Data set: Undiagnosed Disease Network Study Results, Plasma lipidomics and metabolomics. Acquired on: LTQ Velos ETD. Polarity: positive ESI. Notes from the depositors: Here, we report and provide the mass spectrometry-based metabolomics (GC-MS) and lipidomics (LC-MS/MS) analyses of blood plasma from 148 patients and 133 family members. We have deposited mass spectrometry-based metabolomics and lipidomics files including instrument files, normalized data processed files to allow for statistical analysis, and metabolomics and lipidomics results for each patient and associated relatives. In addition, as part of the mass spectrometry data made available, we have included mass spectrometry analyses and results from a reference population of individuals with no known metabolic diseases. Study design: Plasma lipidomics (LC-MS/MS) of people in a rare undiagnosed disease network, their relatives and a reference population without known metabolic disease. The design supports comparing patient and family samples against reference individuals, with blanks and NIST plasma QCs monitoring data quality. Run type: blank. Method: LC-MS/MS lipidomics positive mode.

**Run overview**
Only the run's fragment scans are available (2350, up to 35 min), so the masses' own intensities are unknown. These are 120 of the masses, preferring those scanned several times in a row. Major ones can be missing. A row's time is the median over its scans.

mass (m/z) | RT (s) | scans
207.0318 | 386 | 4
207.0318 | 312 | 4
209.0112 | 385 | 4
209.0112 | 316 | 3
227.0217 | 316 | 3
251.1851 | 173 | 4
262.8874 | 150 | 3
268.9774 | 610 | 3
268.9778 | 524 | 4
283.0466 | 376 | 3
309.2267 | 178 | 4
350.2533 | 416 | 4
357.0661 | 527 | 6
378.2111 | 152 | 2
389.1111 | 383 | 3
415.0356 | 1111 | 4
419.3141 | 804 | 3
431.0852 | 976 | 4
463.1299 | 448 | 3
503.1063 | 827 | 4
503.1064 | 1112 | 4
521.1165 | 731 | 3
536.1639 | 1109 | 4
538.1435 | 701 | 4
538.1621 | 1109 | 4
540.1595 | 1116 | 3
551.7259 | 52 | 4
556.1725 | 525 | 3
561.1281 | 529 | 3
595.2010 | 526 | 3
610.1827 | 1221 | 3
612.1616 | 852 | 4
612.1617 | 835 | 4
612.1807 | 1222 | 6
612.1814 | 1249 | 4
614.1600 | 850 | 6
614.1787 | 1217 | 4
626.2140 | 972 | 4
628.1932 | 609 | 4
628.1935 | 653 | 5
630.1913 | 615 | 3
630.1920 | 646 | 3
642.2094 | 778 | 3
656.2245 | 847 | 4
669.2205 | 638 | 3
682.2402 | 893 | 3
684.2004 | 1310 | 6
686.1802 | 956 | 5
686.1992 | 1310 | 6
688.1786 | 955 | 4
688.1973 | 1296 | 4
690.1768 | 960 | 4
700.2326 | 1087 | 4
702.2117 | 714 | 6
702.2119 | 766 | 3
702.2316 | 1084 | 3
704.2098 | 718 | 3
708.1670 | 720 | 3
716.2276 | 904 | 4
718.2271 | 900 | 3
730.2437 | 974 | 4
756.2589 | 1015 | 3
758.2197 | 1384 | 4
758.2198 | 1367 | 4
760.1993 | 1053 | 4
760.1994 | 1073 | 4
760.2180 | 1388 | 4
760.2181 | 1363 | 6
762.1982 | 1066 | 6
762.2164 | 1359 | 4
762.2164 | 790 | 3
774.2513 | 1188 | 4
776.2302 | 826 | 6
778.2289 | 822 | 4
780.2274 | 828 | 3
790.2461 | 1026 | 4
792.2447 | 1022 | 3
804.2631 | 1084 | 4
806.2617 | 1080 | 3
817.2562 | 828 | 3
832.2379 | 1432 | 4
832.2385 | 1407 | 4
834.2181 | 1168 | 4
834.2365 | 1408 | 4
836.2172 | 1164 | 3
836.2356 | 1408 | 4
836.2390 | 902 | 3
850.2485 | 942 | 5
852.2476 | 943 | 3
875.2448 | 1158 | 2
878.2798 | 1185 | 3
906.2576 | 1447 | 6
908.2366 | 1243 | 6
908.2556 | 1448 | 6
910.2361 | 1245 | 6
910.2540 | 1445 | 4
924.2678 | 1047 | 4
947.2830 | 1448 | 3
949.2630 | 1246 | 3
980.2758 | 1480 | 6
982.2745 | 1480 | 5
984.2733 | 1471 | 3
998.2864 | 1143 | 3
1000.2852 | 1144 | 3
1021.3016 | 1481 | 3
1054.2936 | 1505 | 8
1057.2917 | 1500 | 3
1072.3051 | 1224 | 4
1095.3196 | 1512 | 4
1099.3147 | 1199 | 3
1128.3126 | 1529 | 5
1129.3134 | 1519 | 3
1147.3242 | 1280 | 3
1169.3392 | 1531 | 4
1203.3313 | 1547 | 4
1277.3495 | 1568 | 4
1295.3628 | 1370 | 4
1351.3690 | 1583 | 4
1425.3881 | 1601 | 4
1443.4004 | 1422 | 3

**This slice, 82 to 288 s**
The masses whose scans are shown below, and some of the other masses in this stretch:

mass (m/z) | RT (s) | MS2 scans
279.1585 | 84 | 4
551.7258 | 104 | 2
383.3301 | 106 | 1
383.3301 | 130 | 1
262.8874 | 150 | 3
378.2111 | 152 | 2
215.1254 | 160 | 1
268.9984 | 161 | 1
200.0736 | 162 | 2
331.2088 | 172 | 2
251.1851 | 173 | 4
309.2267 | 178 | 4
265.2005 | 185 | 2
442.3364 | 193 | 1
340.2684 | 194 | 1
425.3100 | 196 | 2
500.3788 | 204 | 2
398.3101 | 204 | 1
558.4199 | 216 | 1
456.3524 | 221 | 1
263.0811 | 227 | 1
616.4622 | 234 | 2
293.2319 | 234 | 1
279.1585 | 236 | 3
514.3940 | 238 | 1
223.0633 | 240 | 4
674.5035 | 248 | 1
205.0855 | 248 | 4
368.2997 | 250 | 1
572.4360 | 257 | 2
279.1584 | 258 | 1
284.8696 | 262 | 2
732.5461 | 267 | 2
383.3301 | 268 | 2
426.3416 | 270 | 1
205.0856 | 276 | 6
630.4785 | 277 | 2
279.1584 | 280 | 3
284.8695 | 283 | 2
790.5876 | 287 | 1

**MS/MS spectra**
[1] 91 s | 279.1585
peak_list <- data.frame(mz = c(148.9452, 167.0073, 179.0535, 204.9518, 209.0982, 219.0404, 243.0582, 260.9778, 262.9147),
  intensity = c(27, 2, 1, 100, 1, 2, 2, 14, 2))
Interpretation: Ion formula probably C16H23O4+. This scan alone may not settle the call. Some main peaks are unassigned, so the spectrum may be mixed.

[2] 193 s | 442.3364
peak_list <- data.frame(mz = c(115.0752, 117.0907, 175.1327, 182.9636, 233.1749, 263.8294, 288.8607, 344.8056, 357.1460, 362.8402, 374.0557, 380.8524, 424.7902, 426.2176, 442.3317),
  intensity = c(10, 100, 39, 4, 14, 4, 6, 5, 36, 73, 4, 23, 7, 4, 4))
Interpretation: Likely PPG (7), CC(O)COC(C)COC(C)COC(C)COC(C)COC(C)COC(C)CO (C21H44O8, [M+NH4]+).
Peak assignments:
- m/z 115.0752 C6H11O2+
- m/z 117.0907 C6H13O2+
- m/z 175.1327 C9H19O3+
- m/z 233.1749 C12H25O4+
Ranked candidates for C21H44O8 [M+NH4]+:
- PPG (7), CC(O)COC(C)COC(C)COC(C)COC(C)COC(C)COC(C)CO (0.73)
- something else (0.27)

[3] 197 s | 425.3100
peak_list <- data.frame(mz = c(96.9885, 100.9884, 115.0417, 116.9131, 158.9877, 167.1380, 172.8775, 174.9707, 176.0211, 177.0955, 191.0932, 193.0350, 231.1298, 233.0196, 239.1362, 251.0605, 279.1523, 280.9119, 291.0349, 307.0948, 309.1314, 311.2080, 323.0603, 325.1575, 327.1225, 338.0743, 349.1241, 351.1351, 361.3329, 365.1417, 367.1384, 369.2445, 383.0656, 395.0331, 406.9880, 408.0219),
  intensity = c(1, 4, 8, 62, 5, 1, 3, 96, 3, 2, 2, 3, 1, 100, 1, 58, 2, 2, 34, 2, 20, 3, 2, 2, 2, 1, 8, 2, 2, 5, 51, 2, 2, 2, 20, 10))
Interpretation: Appears at about the same time as scan 2, and the two masses fit one molecule, C21H44O8, as [M+NH4]+ there and [M+H]+ here. The ion is then C21H45O8+.

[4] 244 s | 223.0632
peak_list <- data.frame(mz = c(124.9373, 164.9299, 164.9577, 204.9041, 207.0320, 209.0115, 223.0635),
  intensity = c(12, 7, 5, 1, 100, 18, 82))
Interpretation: Reads as siloxane background ion.

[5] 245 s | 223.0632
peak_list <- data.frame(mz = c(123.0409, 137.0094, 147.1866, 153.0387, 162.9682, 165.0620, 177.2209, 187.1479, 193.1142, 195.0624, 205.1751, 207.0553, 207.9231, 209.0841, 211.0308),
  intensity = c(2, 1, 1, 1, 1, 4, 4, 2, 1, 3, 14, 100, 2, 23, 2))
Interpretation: Reads as siloxane background ion. This scan alone may not settle the call.

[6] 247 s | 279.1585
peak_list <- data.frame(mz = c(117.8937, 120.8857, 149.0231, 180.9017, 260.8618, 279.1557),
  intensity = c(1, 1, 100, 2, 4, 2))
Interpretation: C16H23O4+; most likely C16H22O4 as [M+H]+. No structure assigned. Class: Benzene and substituted derivatives.
Peak assignments:
- m/z 149.0231 C8H5O3+
- m/z 279.1557 C16H23O4+ (precursor)
Ranked candidates for C16H22O4 [M+H]+:
- Diisobutyl phthalate, CC(C)COC(=O)c1ccccc1C(=O)OCC(C)C (0.26)
- Octyl hydrogen phthalate, CCCCCCCCOC(=O)c1ccccc1C(=O)O (0.07)
- Dibutyl phthalate, CCCCOC(=O)c1ccccc1C(=O)OCCCC (0.06)
- something else (0.61)

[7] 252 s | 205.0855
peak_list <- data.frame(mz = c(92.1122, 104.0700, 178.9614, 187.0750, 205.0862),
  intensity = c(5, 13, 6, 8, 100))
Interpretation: Ion formula probably C12H13O3+.

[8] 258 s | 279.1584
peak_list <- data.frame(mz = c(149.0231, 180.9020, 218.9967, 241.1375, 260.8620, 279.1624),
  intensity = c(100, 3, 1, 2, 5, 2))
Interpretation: C16H23O4+; most likely C16H22O4 as [M+H]+. No structure assigned.
Peak assignments:
- m/z 149.0231 C8H5O3+
Ranked candidates for C16H22O4 [M+H]+:
- Diisobutyl phthalate, CC(C)COC(=O)c1ccccc1C(=O)OCC(C)C (0.26)
- Dibutyl phthalate, CCCCOC(=O)c1ccccc1C(=O)OCCCC (0.07)
- Octyl hydrogen phthalate, CCCCCCCCOC(=O)c1ccccc1C(=O)O (0.07)
- something else (0.60)

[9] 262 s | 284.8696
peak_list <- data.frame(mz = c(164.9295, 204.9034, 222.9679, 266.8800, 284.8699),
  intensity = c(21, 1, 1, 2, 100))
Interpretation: Reads as inorganic or metal-containing ion.

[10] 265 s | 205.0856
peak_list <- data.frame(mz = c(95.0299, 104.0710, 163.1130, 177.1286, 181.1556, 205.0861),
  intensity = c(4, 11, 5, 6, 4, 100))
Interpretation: Ion formula probably C12H13O3+. This scan alone may not settle the call.

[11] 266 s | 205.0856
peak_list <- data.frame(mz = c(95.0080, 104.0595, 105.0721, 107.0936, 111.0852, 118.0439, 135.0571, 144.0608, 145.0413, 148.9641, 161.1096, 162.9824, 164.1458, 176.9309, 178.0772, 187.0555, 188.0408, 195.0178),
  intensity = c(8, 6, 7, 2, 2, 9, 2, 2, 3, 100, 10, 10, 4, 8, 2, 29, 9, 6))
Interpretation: Ion formula probably C12H13O3+. This scan alone may not settle the call. Some main peaks are unassigned, so the spectrum may be mixed.

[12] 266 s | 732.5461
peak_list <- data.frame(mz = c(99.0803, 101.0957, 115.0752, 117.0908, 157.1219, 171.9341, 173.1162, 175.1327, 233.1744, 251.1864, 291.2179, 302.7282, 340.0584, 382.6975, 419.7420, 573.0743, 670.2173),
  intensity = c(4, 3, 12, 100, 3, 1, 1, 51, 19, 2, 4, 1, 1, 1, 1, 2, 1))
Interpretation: Likely PPG (12), CC(O)COC(C)COC(C)COC(C)COC(C)COC(C)COC(C)COC(C)COC(C)COC(C)COC(C)COC(C)CO (C36H74O13, [M+NH4]+).
Peak assignments:
- m/z 115.0752 C6H11O2+
- m/z 117.0908 C6H13O2+
- m/z 175.1327 C9H19O3+
- m/z 233.1744 C12H25O4+
Ranked candidates for C36H74O13 [M+NH4]+:
- PPG (12), CC(O)COC(C)COC(C)COC(C)COC(C)COC(C)COC(C)COC(C)COC(C)COC(C)COC(C)COC(C)CO (0.89)
- something else (0.11)

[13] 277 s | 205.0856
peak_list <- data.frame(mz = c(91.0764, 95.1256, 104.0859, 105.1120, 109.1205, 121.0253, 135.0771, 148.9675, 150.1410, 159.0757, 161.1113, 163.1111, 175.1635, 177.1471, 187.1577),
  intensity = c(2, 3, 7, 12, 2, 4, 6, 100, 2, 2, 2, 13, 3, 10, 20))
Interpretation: Ion formula probably C12H13O3+. Possibly formed in the source. Some main peaks are unassigned, so the spectrum may be mixed.

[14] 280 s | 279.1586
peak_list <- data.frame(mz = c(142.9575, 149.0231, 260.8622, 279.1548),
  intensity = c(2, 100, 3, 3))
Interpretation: C16H23O4+; most likely C16H22O4 as [M+H]+. No structure assigned. Class: Benzene and substituted derivatives.
Peak assignments:
- m/z 149.0231 C8H5O3+
Ranked candidates for C16H22O4 [M+H]+:
- Octyl hydrogen phthalate, CCCCCCCCOC(=O)c1ccccc1C(=O)O (0.25)
- Dibutyl phthalate, CCCCOC(=O)c1ccccc1C(=O)OCCCC (0.07)
- Diisobutyl phthalate, CC(C)COC(=O)c1ccccc1C(=O)OCC(C)C (0.06)
- something else (0.62)

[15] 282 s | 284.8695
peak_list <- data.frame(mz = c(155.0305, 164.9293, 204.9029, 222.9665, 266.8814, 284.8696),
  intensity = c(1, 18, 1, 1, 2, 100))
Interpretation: Reads as inorganic or metal-containing ion.

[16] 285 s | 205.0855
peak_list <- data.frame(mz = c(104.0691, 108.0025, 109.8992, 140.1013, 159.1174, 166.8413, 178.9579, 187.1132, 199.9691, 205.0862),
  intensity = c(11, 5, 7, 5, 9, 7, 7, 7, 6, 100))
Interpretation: Ion formula probably C12H13O3+. This scan alone may not settle the call.

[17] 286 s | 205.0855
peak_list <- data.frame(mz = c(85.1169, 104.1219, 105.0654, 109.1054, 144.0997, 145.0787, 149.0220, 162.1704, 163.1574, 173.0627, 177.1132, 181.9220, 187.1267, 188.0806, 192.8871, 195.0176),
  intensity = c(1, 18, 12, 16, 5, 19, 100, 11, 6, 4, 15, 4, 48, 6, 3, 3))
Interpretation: The ion is C12H13O3+. This scan alone may not settle the call. Some main peaks are unassigned, so the spectrum may be mixed.

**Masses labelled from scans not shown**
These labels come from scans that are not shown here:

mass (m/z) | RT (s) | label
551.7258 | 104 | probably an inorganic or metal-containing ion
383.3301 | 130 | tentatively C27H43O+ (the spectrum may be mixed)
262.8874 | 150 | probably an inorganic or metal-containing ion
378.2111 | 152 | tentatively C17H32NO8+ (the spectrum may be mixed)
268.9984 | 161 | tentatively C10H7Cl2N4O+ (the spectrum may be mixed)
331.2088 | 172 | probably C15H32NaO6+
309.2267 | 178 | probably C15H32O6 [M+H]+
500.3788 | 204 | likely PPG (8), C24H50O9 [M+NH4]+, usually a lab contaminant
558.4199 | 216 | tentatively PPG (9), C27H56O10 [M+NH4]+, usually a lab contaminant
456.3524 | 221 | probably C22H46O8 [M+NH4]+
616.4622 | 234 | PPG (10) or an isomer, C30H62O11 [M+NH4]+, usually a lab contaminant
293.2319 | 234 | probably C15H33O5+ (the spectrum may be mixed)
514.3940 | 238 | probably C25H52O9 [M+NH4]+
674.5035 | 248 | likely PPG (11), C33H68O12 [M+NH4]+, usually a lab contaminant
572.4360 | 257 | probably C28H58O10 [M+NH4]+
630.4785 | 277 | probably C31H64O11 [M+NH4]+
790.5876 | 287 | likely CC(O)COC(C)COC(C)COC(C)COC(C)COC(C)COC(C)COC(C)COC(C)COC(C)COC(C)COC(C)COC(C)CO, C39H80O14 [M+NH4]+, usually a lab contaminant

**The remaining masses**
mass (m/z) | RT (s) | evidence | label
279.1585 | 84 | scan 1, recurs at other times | tentatively C16H23O4+ (the spectrum may be mixed) (perhaps background, or a peak's tail)
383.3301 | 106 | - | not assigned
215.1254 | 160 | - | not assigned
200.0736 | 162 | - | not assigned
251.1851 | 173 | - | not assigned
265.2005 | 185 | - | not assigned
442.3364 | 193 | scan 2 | likely PPG (7), C21H44O8 [M+NH4]+, usually a lab contaminant
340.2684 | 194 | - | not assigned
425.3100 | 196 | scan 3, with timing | probably [M+H]+ of the molecule that gives 442.3364 (likely PPG (7)), usually a lab contaminant
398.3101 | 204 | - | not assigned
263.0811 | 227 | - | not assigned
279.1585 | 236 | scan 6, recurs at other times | probably C16H22O4 [M+H]+ (perhaps background, or a peak's tail)
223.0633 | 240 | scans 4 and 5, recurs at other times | probably a siloxane background ion (perhaps background, or a peak's tail)
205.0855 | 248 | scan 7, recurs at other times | tentatively C12H13O3+ (perhaps background, or a peak's tail)
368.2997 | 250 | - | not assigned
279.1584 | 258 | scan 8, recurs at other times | probably C16H22O4 [M+H]+ (perhaps background, or a peak's tail)
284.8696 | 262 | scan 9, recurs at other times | probably an inorganic or metal-containing ion (perhaps background, or a peak's tail)
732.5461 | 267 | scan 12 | likely PPG (12), C36H74O13 [M+NH4]+, usually a lab contaminant
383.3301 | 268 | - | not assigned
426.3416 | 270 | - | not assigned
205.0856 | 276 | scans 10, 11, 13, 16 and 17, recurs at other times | tentatively C12H13O3+ (perhaps background, or a peak's tail)
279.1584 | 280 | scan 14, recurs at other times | probably C16H22O4 [M+H]+ (perhaps background, or a peak's tail)
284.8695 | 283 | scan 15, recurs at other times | probably an inorganic or metal-containing ion (perhaps background, or a peak's tail)

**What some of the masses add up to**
- At 193 s, 2 masses probably come from one molecule, likely PPG (7) (C21H44O8), usually a lab contaminant: 442.3364 [M+NH4]+ and 425.3100 [M+H]+.